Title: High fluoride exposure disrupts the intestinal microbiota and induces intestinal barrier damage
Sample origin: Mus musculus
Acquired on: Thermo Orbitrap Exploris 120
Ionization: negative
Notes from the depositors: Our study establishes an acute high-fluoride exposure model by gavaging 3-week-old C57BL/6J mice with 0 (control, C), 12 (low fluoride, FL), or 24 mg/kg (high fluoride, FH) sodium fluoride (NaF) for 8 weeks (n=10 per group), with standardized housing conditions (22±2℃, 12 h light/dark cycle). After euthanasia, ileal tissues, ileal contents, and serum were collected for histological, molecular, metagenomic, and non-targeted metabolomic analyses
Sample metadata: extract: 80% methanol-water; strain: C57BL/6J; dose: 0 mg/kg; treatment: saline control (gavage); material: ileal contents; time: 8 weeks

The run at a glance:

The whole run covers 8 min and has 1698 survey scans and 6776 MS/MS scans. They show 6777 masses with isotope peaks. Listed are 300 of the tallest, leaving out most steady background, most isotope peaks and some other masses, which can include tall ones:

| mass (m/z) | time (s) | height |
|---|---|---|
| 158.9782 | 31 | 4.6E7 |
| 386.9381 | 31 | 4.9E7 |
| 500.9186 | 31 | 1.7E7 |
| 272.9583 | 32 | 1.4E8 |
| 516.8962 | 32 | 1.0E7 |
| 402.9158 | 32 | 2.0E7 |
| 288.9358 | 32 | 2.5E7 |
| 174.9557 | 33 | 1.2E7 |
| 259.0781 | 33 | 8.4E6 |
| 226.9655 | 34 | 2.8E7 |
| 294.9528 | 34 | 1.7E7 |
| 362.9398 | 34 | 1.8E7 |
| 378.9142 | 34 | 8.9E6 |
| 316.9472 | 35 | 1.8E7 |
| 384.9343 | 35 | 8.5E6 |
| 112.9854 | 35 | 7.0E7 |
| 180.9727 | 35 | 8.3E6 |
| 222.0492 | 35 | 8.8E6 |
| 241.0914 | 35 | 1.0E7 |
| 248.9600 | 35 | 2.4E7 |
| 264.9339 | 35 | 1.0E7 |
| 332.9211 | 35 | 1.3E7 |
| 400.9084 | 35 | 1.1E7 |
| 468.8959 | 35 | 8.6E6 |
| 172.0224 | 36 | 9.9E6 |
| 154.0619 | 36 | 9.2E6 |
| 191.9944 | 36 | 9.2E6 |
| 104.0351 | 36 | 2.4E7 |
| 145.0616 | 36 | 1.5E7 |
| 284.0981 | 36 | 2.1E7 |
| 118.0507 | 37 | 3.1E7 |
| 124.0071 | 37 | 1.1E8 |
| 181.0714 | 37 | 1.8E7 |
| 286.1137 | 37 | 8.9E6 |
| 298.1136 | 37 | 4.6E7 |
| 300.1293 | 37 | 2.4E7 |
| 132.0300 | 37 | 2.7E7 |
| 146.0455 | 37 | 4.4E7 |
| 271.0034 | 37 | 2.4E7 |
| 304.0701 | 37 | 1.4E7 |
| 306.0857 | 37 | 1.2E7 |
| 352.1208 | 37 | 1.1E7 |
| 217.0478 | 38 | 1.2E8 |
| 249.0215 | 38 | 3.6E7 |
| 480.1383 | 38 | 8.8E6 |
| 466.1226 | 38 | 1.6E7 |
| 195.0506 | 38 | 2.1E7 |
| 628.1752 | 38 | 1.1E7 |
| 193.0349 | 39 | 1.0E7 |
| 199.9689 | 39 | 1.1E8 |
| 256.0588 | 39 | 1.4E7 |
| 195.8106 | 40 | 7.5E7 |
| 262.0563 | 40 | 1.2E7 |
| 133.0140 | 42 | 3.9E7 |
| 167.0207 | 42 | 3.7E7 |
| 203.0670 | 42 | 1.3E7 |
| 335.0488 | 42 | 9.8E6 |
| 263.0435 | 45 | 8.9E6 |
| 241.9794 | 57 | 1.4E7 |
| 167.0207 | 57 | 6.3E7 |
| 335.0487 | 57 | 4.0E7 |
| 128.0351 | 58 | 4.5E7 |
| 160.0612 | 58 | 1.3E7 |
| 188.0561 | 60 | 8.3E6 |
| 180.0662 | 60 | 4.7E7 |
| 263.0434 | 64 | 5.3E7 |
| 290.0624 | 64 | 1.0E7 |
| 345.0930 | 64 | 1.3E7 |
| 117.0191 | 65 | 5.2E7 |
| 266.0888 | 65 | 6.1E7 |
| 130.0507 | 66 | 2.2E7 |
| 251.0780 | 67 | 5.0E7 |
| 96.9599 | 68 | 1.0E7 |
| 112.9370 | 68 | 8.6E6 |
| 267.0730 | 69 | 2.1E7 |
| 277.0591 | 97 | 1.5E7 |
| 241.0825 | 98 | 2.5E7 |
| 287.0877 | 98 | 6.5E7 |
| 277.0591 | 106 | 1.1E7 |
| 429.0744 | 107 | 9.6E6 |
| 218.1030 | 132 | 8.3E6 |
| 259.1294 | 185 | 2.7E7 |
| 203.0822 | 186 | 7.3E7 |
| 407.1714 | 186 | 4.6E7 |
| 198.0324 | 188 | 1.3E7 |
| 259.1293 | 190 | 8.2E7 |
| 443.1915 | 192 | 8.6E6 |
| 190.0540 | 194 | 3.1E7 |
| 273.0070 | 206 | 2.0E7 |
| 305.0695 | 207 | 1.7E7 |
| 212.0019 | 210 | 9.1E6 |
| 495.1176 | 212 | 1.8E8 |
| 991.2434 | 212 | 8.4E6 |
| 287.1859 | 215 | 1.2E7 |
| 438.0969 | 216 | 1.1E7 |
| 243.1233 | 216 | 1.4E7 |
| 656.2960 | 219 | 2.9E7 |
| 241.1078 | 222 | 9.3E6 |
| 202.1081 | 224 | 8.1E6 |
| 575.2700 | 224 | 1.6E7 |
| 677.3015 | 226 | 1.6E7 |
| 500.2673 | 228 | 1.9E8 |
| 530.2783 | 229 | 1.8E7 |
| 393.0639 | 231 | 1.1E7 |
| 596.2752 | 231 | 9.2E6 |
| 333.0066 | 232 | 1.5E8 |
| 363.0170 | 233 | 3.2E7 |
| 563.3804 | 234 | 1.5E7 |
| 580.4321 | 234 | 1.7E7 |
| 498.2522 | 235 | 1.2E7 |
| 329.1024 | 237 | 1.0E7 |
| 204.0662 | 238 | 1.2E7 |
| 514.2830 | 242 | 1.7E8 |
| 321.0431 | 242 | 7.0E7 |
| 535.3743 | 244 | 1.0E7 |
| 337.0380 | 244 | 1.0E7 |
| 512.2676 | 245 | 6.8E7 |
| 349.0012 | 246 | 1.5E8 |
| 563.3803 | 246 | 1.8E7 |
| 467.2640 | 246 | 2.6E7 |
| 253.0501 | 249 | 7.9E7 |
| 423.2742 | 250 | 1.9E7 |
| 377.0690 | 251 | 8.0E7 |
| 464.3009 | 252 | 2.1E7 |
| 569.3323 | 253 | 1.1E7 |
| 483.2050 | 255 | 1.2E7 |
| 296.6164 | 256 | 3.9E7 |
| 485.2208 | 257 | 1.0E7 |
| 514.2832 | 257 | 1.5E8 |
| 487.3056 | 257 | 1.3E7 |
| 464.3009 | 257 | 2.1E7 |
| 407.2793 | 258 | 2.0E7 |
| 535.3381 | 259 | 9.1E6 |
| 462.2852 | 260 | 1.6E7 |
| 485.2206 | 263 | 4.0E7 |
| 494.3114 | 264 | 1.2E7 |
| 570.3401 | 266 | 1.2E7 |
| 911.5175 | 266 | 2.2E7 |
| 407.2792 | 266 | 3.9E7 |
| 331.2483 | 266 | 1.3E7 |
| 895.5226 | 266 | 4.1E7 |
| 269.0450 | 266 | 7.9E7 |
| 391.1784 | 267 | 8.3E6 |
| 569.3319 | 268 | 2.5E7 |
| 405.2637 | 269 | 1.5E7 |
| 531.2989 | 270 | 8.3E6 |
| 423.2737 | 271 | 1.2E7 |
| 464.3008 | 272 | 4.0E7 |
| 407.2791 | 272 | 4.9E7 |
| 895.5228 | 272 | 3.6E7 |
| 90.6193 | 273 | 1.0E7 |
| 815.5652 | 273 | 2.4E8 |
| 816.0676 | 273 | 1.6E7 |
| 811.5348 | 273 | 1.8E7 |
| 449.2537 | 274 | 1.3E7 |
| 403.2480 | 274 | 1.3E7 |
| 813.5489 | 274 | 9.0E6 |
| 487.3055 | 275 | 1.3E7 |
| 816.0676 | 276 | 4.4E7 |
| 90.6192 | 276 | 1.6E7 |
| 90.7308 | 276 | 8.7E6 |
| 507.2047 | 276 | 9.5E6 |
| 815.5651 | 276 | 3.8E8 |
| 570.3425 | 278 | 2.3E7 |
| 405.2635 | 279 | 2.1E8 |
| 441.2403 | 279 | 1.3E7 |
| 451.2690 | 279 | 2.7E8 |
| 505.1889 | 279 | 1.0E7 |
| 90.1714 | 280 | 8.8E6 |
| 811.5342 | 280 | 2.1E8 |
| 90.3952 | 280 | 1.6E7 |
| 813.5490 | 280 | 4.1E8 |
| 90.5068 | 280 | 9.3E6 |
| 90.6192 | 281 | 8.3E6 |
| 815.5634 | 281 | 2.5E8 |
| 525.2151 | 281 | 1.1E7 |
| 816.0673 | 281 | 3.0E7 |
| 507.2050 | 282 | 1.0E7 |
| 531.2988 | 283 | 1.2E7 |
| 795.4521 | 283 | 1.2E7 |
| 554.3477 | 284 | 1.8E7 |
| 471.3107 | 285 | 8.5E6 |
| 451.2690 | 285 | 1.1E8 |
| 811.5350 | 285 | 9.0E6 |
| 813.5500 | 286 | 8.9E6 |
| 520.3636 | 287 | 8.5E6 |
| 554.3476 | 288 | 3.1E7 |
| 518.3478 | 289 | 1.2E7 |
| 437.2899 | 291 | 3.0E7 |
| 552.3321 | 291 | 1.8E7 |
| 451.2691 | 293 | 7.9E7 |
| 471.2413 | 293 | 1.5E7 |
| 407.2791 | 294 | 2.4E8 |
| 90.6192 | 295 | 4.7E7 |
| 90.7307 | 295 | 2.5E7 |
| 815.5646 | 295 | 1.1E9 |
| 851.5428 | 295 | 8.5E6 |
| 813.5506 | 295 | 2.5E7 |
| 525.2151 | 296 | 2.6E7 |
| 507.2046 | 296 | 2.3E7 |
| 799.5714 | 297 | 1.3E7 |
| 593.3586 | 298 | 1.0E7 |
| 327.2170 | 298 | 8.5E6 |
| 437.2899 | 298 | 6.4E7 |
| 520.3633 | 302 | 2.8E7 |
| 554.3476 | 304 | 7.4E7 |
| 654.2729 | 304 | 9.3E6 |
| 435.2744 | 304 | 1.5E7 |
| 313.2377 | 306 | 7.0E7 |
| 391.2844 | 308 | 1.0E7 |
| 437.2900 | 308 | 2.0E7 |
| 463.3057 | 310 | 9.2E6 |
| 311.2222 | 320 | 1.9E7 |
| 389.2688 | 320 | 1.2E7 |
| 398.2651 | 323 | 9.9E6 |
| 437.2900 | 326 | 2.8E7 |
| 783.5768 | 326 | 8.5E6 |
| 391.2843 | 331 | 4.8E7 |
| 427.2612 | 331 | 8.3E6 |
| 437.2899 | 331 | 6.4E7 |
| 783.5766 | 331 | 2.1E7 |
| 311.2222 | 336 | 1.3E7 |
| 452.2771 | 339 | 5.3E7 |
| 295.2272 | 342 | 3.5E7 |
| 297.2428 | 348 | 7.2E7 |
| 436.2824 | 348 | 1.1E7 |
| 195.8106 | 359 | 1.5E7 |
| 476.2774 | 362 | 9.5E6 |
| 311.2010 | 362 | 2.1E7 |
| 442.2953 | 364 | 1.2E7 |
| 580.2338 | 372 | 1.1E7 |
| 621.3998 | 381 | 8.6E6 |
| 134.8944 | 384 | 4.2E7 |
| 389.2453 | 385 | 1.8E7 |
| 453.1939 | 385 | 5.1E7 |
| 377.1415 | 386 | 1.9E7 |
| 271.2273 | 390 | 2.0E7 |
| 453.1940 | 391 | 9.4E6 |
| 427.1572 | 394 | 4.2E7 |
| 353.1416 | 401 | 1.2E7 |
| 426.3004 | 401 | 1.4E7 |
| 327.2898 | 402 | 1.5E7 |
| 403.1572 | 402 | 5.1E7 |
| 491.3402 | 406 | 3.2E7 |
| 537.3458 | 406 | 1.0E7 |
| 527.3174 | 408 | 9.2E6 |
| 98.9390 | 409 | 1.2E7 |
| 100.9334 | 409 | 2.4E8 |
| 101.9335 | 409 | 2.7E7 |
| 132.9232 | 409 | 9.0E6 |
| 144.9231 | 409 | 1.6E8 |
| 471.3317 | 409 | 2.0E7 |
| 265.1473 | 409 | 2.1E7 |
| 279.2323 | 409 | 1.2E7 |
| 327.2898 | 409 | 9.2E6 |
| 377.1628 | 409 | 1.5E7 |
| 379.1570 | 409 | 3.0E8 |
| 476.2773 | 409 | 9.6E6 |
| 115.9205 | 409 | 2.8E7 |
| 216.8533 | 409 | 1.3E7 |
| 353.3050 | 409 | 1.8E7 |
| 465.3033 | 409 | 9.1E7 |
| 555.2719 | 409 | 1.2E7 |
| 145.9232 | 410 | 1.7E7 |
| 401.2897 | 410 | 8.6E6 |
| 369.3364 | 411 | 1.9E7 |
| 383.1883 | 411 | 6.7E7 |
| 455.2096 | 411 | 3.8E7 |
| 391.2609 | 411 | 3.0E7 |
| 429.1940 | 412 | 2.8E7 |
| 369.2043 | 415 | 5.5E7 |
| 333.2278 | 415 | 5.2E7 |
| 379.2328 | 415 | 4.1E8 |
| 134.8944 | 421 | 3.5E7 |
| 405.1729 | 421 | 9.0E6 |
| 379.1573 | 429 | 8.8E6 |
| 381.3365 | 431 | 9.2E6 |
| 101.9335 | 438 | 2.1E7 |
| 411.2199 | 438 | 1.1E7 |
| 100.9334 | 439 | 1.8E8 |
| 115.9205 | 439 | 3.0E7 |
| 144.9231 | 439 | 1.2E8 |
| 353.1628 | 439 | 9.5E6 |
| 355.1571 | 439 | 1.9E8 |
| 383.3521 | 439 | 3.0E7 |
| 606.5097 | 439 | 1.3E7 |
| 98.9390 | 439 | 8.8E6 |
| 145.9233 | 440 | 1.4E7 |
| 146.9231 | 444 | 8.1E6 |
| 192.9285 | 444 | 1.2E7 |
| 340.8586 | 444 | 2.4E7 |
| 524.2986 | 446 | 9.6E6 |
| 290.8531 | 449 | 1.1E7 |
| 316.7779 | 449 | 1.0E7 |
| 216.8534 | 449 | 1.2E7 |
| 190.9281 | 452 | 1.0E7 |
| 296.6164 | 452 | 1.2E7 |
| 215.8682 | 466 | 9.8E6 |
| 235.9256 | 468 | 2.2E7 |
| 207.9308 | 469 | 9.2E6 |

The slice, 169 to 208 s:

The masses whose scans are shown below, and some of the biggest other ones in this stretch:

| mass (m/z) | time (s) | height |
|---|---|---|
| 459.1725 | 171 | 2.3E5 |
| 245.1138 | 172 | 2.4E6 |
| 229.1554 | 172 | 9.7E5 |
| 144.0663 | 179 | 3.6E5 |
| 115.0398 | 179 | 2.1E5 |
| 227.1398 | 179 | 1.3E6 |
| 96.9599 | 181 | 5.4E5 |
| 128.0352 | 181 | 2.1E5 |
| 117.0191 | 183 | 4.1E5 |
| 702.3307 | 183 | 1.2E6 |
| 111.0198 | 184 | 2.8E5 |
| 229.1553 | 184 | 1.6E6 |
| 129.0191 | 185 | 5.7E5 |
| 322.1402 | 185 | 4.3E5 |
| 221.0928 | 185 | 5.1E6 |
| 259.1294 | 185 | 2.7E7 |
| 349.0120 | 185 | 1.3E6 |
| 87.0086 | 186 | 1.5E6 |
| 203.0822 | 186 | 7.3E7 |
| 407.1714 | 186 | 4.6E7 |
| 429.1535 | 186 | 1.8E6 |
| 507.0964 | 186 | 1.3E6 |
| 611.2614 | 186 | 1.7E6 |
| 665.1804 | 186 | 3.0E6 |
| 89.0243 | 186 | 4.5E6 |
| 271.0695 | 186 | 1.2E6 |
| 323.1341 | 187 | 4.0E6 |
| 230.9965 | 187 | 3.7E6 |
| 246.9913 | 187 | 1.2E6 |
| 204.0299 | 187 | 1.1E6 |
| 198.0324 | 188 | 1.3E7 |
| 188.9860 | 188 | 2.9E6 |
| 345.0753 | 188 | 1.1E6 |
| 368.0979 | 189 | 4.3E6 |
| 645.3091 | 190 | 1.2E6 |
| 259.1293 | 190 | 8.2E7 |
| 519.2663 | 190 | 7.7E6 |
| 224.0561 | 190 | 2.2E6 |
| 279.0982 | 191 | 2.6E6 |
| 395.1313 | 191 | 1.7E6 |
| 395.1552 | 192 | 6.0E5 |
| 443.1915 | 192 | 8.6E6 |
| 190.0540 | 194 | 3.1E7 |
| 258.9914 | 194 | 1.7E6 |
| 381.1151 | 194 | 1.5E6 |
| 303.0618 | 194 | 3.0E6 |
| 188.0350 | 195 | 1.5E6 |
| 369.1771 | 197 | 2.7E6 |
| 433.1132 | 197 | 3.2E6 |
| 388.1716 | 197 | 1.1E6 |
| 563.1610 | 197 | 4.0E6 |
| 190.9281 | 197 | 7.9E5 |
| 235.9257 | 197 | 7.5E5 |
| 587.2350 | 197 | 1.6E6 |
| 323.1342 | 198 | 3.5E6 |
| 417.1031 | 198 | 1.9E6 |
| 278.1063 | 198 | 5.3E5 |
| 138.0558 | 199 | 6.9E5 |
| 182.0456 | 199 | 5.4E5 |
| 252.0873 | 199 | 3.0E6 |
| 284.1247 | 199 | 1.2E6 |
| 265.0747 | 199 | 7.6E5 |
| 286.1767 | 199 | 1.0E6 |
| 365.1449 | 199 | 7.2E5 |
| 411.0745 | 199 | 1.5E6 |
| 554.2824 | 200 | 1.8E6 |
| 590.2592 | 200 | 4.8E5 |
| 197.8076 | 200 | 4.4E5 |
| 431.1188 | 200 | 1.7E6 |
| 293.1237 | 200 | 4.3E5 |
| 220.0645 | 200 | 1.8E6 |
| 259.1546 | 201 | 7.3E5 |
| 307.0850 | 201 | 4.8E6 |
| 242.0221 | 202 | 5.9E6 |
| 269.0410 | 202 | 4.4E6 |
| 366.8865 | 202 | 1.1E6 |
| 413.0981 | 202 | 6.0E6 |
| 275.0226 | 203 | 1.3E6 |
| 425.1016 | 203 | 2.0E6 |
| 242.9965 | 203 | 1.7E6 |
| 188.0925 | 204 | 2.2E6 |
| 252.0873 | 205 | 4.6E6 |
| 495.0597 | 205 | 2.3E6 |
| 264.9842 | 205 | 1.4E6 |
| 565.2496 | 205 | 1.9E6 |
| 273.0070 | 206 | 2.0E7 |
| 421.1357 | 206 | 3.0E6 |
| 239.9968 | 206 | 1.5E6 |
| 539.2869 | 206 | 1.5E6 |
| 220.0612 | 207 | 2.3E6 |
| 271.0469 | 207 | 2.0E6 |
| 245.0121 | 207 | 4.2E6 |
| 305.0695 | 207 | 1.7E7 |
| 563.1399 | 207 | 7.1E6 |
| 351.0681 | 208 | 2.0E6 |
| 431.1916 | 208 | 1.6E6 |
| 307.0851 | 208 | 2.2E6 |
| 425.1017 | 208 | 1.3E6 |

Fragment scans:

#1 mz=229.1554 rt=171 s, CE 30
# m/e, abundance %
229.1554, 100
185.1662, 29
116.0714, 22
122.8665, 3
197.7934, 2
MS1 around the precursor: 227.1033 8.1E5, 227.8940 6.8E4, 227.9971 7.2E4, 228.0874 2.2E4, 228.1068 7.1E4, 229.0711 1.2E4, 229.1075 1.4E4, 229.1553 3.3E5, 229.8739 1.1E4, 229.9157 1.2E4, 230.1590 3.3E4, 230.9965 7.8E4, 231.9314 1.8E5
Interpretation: C11H21N2O3-; most likely C11H22N2O3 as [M-H]-. No structure assigned. Confidence 0.91.
Peak formulas, by exact mass:
116.0714: C5H10NO2-
185.1662: C10H21N2O- (CO2 lost)
229.1554: C11H21N2O3- precursor

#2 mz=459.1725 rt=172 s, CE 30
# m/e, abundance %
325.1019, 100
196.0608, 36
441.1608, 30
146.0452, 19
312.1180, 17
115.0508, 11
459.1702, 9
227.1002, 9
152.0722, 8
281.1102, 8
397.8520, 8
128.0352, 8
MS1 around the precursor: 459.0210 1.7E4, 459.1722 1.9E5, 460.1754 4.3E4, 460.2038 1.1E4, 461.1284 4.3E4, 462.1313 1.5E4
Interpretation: C18H27N4O10-; most likely C18H28N4O10 as [M-H]-. No structure assigned.

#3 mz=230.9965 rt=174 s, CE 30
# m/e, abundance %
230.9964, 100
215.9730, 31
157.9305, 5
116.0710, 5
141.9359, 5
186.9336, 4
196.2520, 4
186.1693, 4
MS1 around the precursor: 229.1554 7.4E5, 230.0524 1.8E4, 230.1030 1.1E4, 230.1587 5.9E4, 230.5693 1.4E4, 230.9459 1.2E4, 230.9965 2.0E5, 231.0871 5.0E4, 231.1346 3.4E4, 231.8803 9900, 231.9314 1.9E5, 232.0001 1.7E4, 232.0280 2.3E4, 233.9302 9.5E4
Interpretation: C8H7O6S-; most likely C8H8O6S as [M-H]-. No structure assigned. Confidence 0.97.
Possible structures for C8H8O6S [M-H]- (probability):
5-formyl-2-hydroxy-3-methoxybenzenesulfonic acid, COc1cc(C=O)cc(S(=O)(=O)O)c1O: 18%
3-formyl-4-hydroxy-5-methoxybenzenesulfonic acid, COc1cc(S(=O)(=O)O)cc(C=O)c1O: 4%
other: 78%
Peak formulas, by exact mass:
215.9730: C7H4O6S-•
230.9964: C8H7O6S- precursor

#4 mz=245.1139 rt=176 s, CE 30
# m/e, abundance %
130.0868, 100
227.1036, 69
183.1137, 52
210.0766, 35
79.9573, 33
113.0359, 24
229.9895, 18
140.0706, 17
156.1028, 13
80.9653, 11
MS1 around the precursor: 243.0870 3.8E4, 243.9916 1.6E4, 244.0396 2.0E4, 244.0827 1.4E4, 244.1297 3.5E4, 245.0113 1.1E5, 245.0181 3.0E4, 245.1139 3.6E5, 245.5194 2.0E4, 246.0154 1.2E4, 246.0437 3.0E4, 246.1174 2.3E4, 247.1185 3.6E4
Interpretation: C10H17N2O5-; most likely C10H18N2O5 as [M-H]-. No structure assigned. Confidence 0.97.
Possible structures for C10H18N2O5 [M-H]- (probability):
aspartylleucine, CC(C)CC(NC(=O)C(N)CC(=O)O)C(=O)O: 16%
Asp-Ile, CCC(C)C(NC(=O)C(N)CC(=O)O)C(=O)O: 14%
other: 70%
Peak formulas, by exact mass:
113.0359: C4H5N2O2-
130.0868: C6H12NO2-
140.0706: C7H10NO2-
156.1028: C8H14NO2- (C2H3NO3 lost)
183.1137: C9H15N2O2- (CH2O3 lost)
210.0766: C10H12NO4- (H2O + NH3 lost)
227.1036: C10H15N2O4- (H2O lost)

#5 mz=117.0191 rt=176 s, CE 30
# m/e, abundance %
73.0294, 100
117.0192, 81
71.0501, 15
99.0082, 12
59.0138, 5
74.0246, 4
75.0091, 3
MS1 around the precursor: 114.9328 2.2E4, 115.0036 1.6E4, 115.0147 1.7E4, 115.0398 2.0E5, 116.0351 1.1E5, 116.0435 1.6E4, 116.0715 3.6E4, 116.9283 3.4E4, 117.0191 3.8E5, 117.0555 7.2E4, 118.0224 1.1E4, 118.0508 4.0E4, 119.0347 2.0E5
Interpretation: The ion is C4H5O4-. Confidence 1.00.
Peak formulas, by exact mass:
59.0138: C2H3O2- (C2H2O2 lost)
73.0294: C3H5O2- (CO2 lost)
99.0082: C4H3O3- (H2O lost)
117.0192: C4H5O4- precursor

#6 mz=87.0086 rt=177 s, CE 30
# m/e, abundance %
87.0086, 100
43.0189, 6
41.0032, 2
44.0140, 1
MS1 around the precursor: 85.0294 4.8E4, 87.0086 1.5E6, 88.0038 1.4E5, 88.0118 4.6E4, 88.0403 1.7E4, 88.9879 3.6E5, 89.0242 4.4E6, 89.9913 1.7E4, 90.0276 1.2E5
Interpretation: The ion is C3H3O3-. Confidence 1.00.
Peak formulas, by exact mass:
41.0032: C2HO- (CH2O2 lost)
43.0189: C2H3O- (CO2 lost)
87.0086: C3H3O3- precursor

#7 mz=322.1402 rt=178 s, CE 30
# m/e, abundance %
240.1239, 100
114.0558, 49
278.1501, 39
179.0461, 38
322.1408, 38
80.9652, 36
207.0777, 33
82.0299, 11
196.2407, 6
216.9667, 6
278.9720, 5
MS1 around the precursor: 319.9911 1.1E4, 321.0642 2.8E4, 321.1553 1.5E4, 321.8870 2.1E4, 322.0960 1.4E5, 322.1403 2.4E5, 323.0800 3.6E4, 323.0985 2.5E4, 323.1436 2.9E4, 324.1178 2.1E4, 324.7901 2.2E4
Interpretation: C15H20N3O5-; most likely C15H21N3O5 as [M-H]-. No structure assigned. Confidence 0.97.
Possible structures for C15H21N3O5 [M-H]- (probability):
O=C1CCC(C(=O)N2CCCC2C(=O)N2CCCC2C(=O)O)N1 (in silico): 21%
other: 79%
Peak formulas, by exact mass:
82.0299: C4H4NO-
114.0558: C5H8NO2-
179.0461: C8H7N2O3-
207.0777: C10H11N2O3-
240.1239: C12H18NO4- (C3H2N2O lost)
278.1501: C14H20N3O3- (CO2 lost)
322.1408: C15H20N3O5- precursor

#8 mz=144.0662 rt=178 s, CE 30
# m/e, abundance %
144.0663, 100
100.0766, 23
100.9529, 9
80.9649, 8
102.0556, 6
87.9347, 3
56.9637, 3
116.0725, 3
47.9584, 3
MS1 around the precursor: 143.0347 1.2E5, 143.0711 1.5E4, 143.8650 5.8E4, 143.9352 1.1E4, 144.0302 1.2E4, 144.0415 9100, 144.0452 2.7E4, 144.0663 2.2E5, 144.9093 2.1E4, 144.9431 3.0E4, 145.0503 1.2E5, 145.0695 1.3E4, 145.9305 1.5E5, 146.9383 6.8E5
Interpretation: C6H10NO3-; most likely C6H11NO3 as [M-H]-. No structure assigned.

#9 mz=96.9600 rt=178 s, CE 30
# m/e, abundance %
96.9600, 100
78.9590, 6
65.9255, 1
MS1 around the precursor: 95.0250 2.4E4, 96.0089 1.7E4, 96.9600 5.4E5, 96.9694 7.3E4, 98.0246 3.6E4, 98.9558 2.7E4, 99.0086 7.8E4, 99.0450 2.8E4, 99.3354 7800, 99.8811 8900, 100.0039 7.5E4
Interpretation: Tentative composition HO4S-. Possibly formed in the source.

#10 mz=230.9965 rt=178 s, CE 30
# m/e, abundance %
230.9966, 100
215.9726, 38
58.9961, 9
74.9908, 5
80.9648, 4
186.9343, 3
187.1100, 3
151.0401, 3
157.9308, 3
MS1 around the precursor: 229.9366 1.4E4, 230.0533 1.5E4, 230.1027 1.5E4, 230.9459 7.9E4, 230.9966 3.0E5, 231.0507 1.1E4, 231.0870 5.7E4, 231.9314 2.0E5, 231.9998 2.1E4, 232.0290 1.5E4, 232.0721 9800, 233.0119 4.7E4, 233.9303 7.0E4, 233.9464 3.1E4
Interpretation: C8H7O6S-; most likely C8H8O6S as [M-H]-. No structure assigned. Confidence 0.95.
Possible structures for C8H8O6S [M-H]- (probability):
5-formyl-2-hydroxy-3-methoxybenzenesulfonic acid, COc1cc(C=O)cc(S(=O)(=O)O)c1O: 34%
3-formyl-4-hydroxy-5-methoxybenzenesulfonic acid, COc1cc(S(=O)(=O)O)cc(C=O)c1O: 8%
COc1cc2oc1c(OC)c2S(=O)(=O)O: 4%
other: 54%
Peak formulas, by exact mass:
58.9961: C2H3S-
74.9908: C2H3OS-
80.9648: HO3S-
151.0401: C8H7O3- (SO3 lost)
215.9726: C7H4O6S-•
230.9966: C8H7O6S- precursor

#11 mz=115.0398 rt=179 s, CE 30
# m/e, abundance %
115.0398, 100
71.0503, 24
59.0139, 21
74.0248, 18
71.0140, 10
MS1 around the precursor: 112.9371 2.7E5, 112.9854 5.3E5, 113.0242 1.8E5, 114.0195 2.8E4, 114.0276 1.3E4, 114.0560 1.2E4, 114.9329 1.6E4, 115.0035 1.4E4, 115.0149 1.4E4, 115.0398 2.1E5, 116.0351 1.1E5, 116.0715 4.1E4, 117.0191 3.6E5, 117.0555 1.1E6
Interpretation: C5H7O3-; most likely C5H8O3 as [M-H]-. No structure assigned. Confidence 0.97.
Possible structures for C5H8O3 [M-H]- (probability):
5-oxopentanoate, O=CCCCC(=O)O: 34%
other: 66%
Peak formulas, by exact mass:
59.0139: C2H3O2- (C3H4O lost)
71.0140: C3H3O2- (C2H4O lost)
71.0503: C4H7O- (CO2 lost)
115.0398: C5H7O3- precursor

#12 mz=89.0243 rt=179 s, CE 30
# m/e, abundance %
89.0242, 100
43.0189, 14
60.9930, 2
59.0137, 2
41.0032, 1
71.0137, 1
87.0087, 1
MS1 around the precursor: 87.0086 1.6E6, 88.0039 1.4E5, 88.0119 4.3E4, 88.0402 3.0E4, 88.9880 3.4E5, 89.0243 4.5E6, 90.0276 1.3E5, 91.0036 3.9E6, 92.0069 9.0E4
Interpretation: The ion is C3H5O3-. Confidence 1.00.
Peak formulas, by exact mass:
41.0032: C2HO- (CH4O2 lost)
43.0189: C2H3O- (CH2O2 lost)
59.0137: C2H3O2- (CH2O lost)
60.9930: CHO3- (C2H4 lost)
71.0137: C3H3O2- (H2O lost)
89.0242: C3H5O3- precursor

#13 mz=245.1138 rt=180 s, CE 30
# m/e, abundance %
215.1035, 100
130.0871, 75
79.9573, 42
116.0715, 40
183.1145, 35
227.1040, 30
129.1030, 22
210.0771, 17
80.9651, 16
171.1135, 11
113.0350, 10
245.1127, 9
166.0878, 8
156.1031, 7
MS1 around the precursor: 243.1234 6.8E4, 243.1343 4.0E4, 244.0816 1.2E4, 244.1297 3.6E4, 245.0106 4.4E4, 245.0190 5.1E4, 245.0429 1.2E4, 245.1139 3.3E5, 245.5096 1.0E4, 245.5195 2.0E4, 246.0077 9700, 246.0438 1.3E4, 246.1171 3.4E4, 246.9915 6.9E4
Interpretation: C10H17N2O5-; most likely C10H18N2O5 as [M-H]-. No structure assigned. Confidence 0.99.
Possible structures for C10H18N2O5 [M-H]- (probability):
Asp-Ile, CCC(C)C(NC(=O)C(N)CC(=O)O)C(=O)O: 8%
aspartylleucine, CC(C)CC(NC(=O)C(N)CC(=O)O)C(=O)O: 6%
other: 86%
Peak formulas, by exact mass:
113.0350: C4H5N2O2-
116.0715: C5H10NO2-
129.1030: C6H13N2O-
130.0871: C6H12NO2-
156.1031: C8H14NO2- (C2H3NO3 lost)
166.0878: C9H12NO2- (CH5NO3 lost)
171.1135: C8H15N2O2- (C2H2O3 lost)
183.1145: C9H15N2O2- (CH2O3 lost)
210.0771: C10H12NO4- (H2O + NH3 lost)
215.1035: C9H15N2O4- (CH2O lost)
227.1040: C10H15N2O4- (H2O lost)
245.1127: C10H17N2O5- precursor

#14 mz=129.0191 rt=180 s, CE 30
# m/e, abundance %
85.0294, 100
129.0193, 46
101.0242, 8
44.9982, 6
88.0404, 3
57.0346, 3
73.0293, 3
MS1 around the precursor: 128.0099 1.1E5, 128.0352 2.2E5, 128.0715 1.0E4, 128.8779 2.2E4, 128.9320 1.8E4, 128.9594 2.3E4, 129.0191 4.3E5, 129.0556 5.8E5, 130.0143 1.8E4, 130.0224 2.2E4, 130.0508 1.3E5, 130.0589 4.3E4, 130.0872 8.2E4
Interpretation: C5H5O4-; most likely C5H6O4 as [M-H]-. No structure assigned. Confidence 0.98.
Possible structures for C5H6O4 [M-H]- (probability):
Citraconic acid, CC(=CC(=O)O)C(=O)O: 34%
2-methyl-3,4-dioxobutanoic acid, CC(C(=O)O)C(=O)C=O: 7%
O=C1CCC(C(=O)O)O1: 4%
2,5-dioxopentanoic acid, O=CCCC(=O)C(=O)O: 4%
other: 51%
Peak formulas, by exact mass:
44.9982: CHO2- (C4H4O2 lost)
85.0294: C4H5O2- (CO2 lost)
101.0242: C4H5O3- (CO lost)
129.0193: C5H5O4- precursor

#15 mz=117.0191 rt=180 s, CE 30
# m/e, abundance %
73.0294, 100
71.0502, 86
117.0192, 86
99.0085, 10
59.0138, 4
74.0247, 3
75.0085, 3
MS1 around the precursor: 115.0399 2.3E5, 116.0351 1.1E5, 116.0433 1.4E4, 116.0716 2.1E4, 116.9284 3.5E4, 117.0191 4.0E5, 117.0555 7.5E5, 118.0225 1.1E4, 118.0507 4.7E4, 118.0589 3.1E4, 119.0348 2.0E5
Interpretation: The ion is C4H5O4-. Confidence 1.00.
Peak formulas, by exact mass:
59.0138: C2H3O2- (C2H2O2 lost)
73.0294: C3H5O2- (CO2 lost)
99.0085: C4H3O3- (H2O lost)
117.0192: C4H5O4- precursor

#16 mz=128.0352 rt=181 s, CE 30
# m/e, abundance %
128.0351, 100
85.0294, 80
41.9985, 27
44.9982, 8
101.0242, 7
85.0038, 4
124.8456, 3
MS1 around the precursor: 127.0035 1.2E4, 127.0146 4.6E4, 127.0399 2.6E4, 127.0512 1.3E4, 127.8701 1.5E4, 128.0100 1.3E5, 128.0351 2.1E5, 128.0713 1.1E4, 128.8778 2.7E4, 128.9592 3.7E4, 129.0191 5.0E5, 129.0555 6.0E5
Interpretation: The ion is C5H6NO3-. Possibly formed in the source. Confidence 1.00.
Peak formulas, by exact mass:
41.9985: CNO- (C4H6O2 lost)
44.9982: CHO2- (C4H5NO lost)
85.0294: C4H5O2- (HNCO lost)
101.0242: C4H5O3- (HCN lost)
128.0351: C5H6NO3- precursor

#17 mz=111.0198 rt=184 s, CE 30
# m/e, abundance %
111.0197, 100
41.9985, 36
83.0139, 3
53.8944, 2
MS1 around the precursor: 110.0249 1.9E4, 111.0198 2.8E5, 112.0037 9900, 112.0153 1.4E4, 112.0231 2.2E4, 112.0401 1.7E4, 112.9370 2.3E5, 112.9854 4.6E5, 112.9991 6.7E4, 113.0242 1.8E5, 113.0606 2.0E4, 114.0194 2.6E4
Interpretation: C4H3N2O2-; most likely C4H4N2O2 as [M-H]-. No structure assigned. Confidence 0.78.
Peak formulas, by exact mass:
41.9985: CNO- (C3H3NO lost)
111.0197: C4H3N2O2- precursor

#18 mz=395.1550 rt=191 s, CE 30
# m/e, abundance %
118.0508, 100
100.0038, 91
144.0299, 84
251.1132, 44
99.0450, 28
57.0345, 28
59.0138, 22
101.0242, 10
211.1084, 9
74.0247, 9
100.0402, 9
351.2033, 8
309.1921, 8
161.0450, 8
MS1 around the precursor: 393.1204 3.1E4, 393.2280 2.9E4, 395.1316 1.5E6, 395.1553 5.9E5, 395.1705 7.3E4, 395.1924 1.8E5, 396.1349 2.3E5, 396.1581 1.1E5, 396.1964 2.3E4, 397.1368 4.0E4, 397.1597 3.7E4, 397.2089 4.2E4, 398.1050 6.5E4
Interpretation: Tentative composition C16H27O11-. Much of the strong signal is not assigned to this ion. The spectrum may be mixed.

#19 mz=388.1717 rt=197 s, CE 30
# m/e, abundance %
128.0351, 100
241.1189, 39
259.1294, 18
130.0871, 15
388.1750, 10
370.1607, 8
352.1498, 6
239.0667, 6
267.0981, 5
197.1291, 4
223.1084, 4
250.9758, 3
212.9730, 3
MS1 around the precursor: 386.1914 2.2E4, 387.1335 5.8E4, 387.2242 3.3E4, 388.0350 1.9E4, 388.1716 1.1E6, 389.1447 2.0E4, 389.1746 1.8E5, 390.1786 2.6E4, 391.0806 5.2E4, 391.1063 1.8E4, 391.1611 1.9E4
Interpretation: [M-H]- of C16H27N3O8; a weak lead is CC(C)CC(NC(=O)CCC(N)C(=O)O)C(=O)NC(CCC(=O)O)C(=O)O or something close to it. Confidence 0.52.
Peak formulas, by exact mass:
128.0351: C5H6NO3-
130.0871: C6H12NO2-
197.1291: C10H17N2O2-
223.1084: C11H15N2O3-
239.0667: C10H11N2O5-
241.1189: C11H17N2O4-
259.1294: C11H19N2O5-
267.0981: C12H15N2O5-
352.1498: C16H22N3O6- (2 H2O lost)
370.1607: C16H24N3O7- (H2O lost)
388.1750: C16H26N3O8- precursor

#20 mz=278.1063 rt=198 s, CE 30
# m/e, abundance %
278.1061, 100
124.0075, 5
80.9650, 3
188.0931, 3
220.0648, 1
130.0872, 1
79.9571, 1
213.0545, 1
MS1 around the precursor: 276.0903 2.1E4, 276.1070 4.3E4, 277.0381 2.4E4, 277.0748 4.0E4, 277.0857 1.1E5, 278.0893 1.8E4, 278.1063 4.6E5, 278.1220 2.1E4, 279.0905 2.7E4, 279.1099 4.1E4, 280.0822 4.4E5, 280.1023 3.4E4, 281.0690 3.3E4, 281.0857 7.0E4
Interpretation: C11H20NO5S-; most likely C11H21NO5S as [M-H]-. No structure assigned. Confidence 0.97. Class: Fatty Acyls.
Peak formulas, by exact mass:
80.9650: HO3S-
124.0075: C2H6NO3S-
130.0872: C6H12NO2-
188.0931: C8H14NO4- (C3H6OS lost)
220.0648: C8H14NO4S- (C3H6O lost)
278.1061: C11H20NO5S- precursor

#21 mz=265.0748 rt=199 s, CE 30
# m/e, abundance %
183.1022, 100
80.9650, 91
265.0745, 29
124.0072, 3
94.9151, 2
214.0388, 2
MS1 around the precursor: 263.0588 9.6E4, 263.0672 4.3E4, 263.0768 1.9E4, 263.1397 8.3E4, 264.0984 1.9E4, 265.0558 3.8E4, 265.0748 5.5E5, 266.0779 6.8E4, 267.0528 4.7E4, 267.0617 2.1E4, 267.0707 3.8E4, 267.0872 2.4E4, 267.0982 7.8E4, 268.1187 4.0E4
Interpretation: Tentative composition C10H17O6S-. Confidence 0.74.
Peak formulas, by exact mass:
80.9650: HO3S-
183.1022: C10H15O3- (H2O3S lost)
265.0745: C10H17O6S- precursor

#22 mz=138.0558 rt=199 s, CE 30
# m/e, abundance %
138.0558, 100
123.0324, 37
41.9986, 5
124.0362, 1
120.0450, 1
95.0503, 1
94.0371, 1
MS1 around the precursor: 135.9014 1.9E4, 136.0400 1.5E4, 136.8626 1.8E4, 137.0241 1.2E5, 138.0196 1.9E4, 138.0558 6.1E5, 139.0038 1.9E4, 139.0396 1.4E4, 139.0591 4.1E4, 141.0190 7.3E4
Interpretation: The ion is C7H8NO2-. Confidence 1.00.
Peak formulas, by exact mass:
41.9986: CNO- (C6H8O lost)
123.0324: C6H5NO2-•
138.0558: C7H8NO2- precursor

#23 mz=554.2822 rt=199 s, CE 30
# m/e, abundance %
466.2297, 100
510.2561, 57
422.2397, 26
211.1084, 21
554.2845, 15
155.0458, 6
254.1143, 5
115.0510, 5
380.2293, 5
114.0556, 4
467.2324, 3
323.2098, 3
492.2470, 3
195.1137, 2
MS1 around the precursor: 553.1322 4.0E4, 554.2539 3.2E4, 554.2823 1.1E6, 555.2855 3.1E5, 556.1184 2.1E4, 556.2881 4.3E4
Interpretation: C25H40N5O9-; most likely C25H41N5O9 as [M-H]-. No structure assigned. Confidence 0.98. Class: Polypeptides.
Possible structures for C25H41N5O9 [M-H]- (probability):
CC(=O)NC(C(=O)NC(C(=O)NC(C(=O)N1CCCC1C(=O)N1CCCC1C(=O)O)C(C)C)C(C)O)C(C)O (in silico): 20%
other: 80%
Peak formulas, by exact mass:
115.0510: C4H7N2O2-
155.0458: C6H7N2O3-
211.1084: C10H15N2O3-
254.1143: C11H16N3O4-
422.2397: C20H32N5O5-
466.2297: C21H32N5O7- (C4H8O2 lost)
510.2561: C23H36N5O8- (C2H4O lost)
554.2845: C25H40N5O9- precursor

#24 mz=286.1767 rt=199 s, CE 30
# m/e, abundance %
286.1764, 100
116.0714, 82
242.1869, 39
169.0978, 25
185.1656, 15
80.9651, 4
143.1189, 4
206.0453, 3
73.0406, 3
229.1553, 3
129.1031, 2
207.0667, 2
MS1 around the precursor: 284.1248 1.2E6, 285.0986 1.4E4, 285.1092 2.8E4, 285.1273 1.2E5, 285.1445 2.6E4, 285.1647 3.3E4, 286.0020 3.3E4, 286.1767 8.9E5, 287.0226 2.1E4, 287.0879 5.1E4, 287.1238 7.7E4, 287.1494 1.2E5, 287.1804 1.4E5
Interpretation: The ion is C13H24N3O4-. Confidence 1.00. Class: Polypeptides.
Peak formulas, by exact mass:
116.0714: C5H10NO2-
143.1189: C7H15N2O-
169.0978: C8H13N2O2-
185.1656: C10H21N2O-
242.1869: C12H24N3O2- (CO2 lost)
286.1764: C13H24N3O4- precursor

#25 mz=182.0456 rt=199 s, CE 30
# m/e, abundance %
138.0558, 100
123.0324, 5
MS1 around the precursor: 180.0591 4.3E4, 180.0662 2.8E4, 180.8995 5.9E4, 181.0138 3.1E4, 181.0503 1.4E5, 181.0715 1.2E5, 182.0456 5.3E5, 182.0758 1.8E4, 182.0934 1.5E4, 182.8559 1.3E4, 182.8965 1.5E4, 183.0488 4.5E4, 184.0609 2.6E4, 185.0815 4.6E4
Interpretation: C8H8NO4-; most likely C8H9NO4 as [M-H]-. No structure assigned. Confidence 0.99.
Peak formulas, by exact mass:
138.0558: C7H8NO2- (CO2 lost)

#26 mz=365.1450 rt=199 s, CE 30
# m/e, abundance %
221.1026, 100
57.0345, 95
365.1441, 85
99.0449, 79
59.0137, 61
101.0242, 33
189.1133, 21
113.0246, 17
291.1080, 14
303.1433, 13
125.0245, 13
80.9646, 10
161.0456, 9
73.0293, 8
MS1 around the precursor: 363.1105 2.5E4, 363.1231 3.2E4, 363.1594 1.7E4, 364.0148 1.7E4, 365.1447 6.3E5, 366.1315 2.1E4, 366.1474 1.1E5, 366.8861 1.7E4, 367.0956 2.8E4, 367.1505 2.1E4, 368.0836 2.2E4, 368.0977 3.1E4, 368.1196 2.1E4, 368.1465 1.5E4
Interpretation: The ion is C15H25O10-. Confidence 1.00. Class: Saccharolipids.
Peak formulas, by exact mass:
57.0345: C3H5O-
59.0137: C2H3O2-
73.0293: C3H5O2-
99.0449: C5H7O2-
101.0242: C4H5O3-
113.0246: C5H5O3-
125.0245: C6H5O3-
161.0456: C6H9O5-
189.1133: C9H17O4-
221.1026: C9H17O6-
291.1080: C12H19O8- (C3H6O2 lost)
365.1441: C15H25O10- precursor

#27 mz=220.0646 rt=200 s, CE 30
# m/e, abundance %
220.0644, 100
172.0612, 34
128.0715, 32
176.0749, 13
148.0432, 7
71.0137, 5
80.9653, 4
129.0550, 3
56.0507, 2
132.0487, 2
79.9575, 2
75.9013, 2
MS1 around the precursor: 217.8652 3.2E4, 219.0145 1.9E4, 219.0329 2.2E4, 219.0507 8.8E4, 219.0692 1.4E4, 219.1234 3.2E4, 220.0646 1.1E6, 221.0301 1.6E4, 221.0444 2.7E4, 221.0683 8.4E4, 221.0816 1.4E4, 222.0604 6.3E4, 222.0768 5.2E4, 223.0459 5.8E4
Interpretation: The ion is C8H14NO4S-. Confidence 1.00.
Peak formulas, by exact mass:
56.0507: C3H6N-
71.0137: C3H3O2-
80.9653: HO3S-
128.0715: C6H10NO2- (C2H4O2S lost)
129.0550: C6H9O3- (C2H5NOS lost)
132.0487: C5H10NOS- (C3H4O3 lost)
148.0432: C5H10NO2S- (C3H4O2 lost)
172.0612: C7H10NO4- (CH4S lost)
176.0749: C7H14NO2S- (CO2 lost)
220.0644: C8H14NO4S- precursor

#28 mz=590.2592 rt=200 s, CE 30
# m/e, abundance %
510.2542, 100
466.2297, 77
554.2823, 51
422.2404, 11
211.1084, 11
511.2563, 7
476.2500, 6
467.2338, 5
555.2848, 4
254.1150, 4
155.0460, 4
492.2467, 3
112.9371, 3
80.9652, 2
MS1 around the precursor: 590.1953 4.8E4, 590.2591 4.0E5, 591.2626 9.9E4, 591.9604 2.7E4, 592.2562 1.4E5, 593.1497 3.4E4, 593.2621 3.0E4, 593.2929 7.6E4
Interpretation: Elutes with scan 23, and the two masses fit one molecule, C25H41N5O9, as [M-H]- there and [M+Cl]- here. So this ion is probably C25H41ClN5O9-.
Peak formulas, by exact mass:
211.1084: C10H15N2O3-
422.2404: C20H32N5O5-
466.2297: C21H32N5O7-
476.2500: C23H34N5O6-
554.2823: C25H40N5O9- (HCl lost)

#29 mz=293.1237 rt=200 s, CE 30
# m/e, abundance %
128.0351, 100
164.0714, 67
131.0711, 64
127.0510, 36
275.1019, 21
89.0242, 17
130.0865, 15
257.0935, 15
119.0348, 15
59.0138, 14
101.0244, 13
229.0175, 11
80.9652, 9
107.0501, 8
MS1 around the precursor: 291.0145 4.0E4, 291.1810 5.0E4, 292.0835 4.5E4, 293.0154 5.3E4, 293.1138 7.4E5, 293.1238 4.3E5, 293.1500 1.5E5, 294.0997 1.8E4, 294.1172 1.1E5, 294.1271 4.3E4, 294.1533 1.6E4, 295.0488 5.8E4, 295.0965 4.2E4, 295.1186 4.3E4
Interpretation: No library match. No formula scored well. Mass differences fit C6H10O5 to 131.0711. The spectrum may be mixed.

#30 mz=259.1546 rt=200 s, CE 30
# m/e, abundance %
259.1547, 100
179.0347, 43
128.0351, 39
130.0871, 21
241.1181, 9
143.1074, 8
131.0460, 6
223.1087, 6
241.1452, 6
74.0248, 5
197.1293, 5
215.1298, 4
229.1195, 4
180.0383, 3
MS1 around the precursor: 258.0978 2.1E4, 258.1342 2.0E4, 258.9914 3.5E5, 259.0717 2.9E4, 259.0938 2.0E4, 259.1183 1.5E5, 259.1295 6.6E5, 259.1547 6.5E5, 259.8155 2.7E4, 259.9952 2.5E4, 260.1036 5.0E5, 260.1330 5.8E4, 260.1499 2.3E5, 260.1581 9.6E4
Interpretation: Tentative composition C13H23O5-. Much of the strong signal is not assigned to this ion. The spectrum may be mixed.

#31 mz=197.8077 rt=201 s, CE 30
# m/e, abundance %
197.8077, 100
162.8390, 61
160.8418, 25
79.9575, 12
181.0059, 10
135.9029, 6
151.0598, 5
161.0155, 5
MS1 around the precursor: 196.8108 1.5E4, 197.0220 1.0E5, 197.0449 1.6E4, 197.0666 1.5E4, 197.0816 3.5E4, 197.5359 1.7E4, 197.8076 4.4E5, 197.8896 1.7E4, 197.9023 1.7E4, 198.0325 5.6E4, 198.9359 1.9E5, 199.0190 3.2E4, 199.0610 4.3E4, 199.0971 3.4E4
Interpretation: Reads as inorganic or metal-containing ion. Confidence 0.80.

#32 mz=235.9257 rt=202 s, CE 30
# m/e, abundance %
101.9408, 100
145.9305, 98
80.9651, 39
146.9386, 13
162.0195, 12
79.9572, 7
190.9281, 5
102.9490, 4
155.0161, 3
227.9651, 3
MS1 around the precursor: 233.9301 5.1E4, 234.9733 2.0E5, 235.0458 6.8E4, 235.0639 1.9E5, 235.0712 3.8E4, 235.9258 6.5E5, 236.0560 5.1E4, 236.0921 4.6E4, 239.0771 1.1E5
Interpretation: Reads as inorganic or metal-containing ion. Confidence 0.80.

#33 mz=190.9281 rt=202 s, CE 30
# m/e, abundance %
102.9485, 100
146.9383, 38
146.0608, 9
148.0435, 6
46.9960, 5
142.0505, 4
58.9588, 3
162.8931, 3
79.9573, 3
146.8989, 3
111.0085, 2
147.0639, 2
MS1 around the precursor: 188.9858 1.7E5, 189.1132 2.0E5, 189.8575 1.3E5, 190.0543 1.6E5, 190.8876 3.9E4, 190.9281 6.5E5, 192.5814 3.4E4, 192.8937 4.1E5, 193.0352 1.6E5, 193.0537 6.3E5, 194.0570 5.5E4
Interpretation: Reads as inorganic or metal-containing ion. Confidence 0.80.

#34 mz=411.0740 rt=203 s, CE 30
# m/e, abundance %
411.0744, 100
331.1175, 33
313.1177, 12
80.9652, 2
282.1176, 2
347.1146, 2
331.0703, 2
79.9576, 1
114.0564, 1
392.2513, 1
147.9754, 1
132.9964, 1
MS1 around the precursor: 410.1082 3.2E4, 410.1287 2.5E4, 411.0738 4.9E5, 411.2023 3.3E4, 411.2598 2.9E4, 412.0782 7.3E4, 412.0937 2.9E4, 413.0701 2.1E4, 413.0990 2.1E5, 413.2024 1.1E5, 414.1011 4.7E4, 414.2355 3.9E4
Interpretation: C18H19O9S-; most likely C18H20O9S as [M-H]-. No structure assigned. Confidence 0.84.
Possible structures for C18H20O9S [M-H]- (probability):
COc1ccc(C2Oc3cc(OS(=O)(=O)O)cc(OC)c3CC2O)cc1OC: 8%
O=C(O)CCc1ccc(OS(=O)(=O)O)c(-c2cc(CC(O)CO)ccc2O)c1 (in silico): 5%
O=S(=O)(O)Oc1cc(C2Oc3c(O)cc(CCCO)cc3C2CO)ccc1O (in silico): 3%
other: 84%
Peak formulas, by exact mass:
80.9652: HO3S-
331.1175: C18H19O6- (SO3 lost)
411.0744: C18H19O9S- precursor

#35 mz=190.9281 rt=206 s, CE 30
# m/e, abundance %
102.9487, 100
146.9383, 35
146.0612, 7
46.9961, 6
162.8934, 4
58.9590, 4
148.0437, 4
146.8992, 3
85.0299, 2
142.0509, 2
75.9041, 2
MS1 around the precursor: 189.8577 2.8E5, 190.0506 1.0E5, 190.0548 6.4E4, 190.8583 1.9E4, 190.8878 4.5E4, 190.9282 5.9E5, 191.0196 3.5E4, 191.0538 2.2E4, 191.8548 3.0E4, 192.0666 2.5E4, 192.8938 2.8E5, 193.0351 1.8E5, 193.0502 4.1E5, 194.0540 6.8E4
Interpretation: Reads as inorganic or metal-containing ion. Confidence 0.80.

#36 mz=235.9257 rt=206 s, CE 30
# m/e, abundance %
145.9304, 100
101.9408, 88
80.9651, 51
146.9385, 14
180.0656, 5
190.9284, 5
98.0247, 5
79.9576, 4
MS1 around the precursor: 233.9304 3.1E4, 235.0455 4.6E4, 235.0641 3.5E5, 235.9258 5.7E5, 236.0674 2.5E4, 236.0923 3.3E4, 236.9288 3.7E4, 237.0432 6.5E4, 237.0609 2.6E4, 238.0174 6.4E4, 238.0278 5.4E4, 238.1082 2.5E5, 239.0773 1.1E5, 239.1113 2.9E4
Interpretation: Reads as inorganic or metal-containing ion. Confidence 0.80.

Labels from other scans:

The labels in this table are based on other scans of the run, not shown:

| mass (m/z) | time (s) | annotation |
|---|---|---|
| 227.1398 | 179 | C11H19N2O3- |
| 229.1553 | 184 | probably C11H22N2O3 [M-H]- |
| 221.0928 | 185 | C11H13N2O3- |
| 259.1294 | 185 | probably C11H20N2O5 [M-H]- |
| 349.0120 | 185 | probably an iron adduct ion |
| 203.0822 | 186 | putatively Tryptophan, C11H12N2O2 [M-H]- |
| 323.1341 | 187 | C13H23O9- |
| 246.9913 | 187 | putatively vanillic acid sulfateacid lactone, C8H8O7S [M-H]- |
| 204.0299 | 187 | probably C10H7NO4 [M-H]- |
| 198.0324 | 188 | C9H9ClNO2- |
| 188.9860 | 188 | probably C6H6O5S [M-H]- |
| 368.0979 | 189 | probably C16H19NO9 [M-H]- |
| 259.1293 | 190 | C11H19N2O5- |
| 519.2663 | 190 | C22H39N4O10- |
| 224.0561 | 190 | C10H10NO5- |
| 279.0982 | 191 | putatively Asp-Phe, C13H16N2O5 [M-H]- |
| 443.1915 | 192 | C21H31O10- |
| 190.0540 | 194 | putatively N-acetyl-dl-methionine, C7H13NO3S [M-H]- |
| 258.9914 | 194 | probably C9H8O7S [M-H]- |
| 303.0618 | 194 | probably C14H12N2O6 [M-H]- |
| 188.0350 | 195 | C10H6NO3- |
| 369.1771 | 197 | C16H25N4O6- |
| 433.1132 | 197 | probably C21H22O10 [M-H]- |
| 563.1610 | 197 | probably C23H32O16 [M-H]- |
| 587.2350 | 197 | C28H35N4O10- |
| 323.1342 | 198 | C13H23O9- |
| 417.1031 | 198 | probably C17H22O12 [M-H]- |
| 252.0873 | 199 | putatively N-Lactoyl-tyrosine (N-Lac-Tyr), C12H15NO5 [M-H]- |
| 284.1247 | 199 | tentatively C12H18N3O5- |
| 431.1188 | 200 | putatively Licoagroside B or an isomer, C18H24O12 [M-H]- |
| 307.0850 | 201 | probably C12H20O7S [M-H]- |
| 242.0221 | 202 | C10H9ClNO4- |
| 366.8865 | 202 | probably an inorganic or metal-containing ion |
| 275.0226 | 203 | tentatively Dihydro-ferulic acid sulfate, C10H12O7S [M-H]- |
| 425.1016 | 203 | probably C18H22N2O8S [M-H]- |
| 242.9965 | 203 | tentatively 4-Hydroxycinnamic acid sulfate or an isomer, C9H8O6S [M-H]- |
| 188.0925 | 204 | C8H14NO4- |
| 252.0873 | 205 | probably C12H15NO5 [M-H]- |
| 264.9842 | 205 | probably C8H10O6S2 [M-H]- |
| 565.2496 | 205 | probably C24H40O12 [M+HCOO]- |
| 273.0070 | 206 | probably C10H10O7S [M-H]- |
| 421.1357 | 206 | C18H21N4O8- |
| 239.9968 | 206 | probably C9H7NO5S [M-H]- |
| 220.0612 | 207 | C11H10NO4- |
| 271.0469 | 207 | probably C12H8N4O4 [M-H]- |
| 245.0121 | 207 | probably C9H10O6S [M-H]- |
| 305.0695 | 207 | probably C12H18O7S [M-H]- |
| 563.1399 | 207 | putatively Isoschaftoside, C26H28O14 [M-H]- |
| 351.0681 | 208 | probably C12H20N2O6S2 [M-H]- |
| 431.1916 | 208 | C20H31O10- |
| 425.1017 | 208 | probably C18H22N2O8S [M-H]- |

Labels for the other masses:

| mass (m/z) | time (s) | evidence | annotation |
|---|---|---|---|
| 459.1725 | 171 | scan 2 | probably C18H28N4O10 [M-H]- |
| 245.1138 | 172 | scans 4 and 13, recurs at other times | probably C10H18N2O5 [M-H]- (perhaps background, or a peak's tail) |
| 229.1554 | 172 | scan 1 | probably C11H22N2O3 [M-H]- |
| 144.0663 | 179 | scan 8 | probably C6H11NO3 [M-H]- |
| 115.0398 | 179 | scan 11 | probably C5H8O3 [M-H]- |
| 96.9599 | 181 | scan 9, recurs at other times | tentatively HO4S- (perhaps background, or a peak's tail) |
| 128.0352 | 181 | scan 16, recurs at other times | C5H6NO3- (perhaps background, or a peak's tail) |
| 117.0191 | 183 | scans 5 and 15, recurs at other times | C4H5O4- (perhaps background, or a peak's tail) |
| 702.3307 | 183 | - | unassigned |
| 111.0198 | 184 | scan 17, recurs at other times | probably C4H4N2O2 [M-H]- (perhaps background, or a peak's tail) |
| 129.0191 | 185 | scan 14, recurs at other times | probably C5H6O4 [M-H]- (perhaps background, or a peak's tail) |
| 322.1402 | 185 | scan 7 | probably C15H21N3O5 [M-H]- |
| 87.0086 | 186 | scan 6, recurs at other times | C3H3O3- (perhaps background, or a peak's tail) |
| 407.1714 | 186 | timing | probably [2M-H]- of the molecule that gives 203.0822 (putatively Tryptophan) |
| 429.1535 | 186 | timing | probably [2M+Na-2H]- of the molecule that gives 203.0822 (putatively Tryptophan) |
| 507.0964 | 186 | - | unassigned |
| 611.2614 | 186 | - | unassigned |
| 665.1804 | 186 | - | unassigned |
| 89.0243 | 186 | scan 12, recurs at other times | C3H5O3- (perhaps background, or a peak's tail) |
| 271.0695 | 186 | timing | probably [M-H+HCOONa]- of the molecule that gives 203.0822 (putatively Tryptophan) |
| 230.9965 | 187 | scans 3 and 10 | probably C8H8O6S [M-H]- |
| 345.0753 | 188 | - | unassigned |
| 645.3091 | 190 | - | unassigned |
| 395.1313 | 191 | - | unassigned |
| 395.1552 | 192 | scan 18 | tentatively C16H27O11- (the spectrum may be mixed) |
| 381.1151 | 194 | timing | probably [2M-H]- of the molecule that gives 190.0540 (putatively N-acetyl-dl-methionine) |
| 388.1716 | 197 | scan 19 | tentatively CC(C)CC(NC(=O)CCC(N)C(=O)O)C(=O)NC(CCC(=O)O)C(=O)O or an isomer, C16H27N3O8 [M-H]- |
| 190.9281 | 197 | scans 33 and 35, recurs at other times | probably an inorganic or metal-containing ion (perhaps background, or a peak's tail) |
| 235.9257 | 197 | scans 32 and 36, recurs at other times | probably an inorganic or metal-containing ion (perhaps background, or a peak's tail) |
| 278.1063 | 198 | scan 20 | probably C11H21NO5S [M-H]- |
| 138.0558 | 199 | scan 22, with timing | C7H8NO2-, probably an in-source fragment of the molecule that gives 182.0456 (C8H9NO4) |
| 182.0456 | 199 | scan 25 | probably C8H9NO4 [M-H]- |
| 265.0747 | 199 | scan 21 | tentatively C10H17O6S- |
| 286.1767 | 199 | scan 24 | C13H24N3O4- |
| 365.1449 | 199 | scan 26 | C15H25O10- |
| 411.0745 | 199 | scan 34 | probably C18H20O9S [M-H]- |
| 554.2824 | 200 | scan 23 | probably C25H41N5O9 [M-H]- |
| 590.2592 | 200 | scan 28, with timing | probably [M+Cl]- of the molecule that gives 554.2824 (C25H41N5O9) |
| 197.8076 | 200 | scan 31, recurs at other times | probably an inorganic or metal-containing ion (perhaps background, or a peak's tail) |
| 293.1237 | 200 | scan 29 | unassigned |
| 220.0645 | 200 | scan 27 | C8H14NO4S- |
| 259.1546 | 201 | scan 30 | tentatively C13H23O5- (the spectrum may be mixed) |
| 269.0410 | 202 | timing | probably [M+NO3]- of the molecule that gives 242.0221 (C10H9NO4) |
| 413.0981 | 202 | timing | probably [2M-H]- of the molecule that gives 242.0221 (C10H9NO4) |
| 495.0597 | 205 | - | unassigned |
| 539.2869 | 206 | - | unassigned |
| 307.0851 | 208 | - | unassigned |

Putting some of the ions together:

- At 186 s, 4 masses probably come from one molecule, putatively Tryptophan (C11H12N2O2): 203.0822 [M-H]-, 271.0695 [M-H+HCOONa]-, 407.1714 [2M-H]- and 429.1535 [2M+Na-2H]-.
- At 194 s, 2 masses probably come from one molecule, putatively N-acetyl-dl-methionine (C7H13NO3S): 190.0540 [M-H]- and 381.1151 [2M-H]-.
- At 199 s, 2 masses probably come from one molecule, C8H9NO4: 182.0456 [M-H]- and 138.0558 fragment.
- At 200 s, 2 masses probably come from one molecule, C25H41N5O9: 554.2824 [M-H]- and 590.2592 [M+Cl]-.
- At 202 s, 3 masses probably come from one molecule, C10H9NO4: 242.0221 [M+Cl]-, 269.0410 [M+NO3]- and 413.0981 [2M-H]-.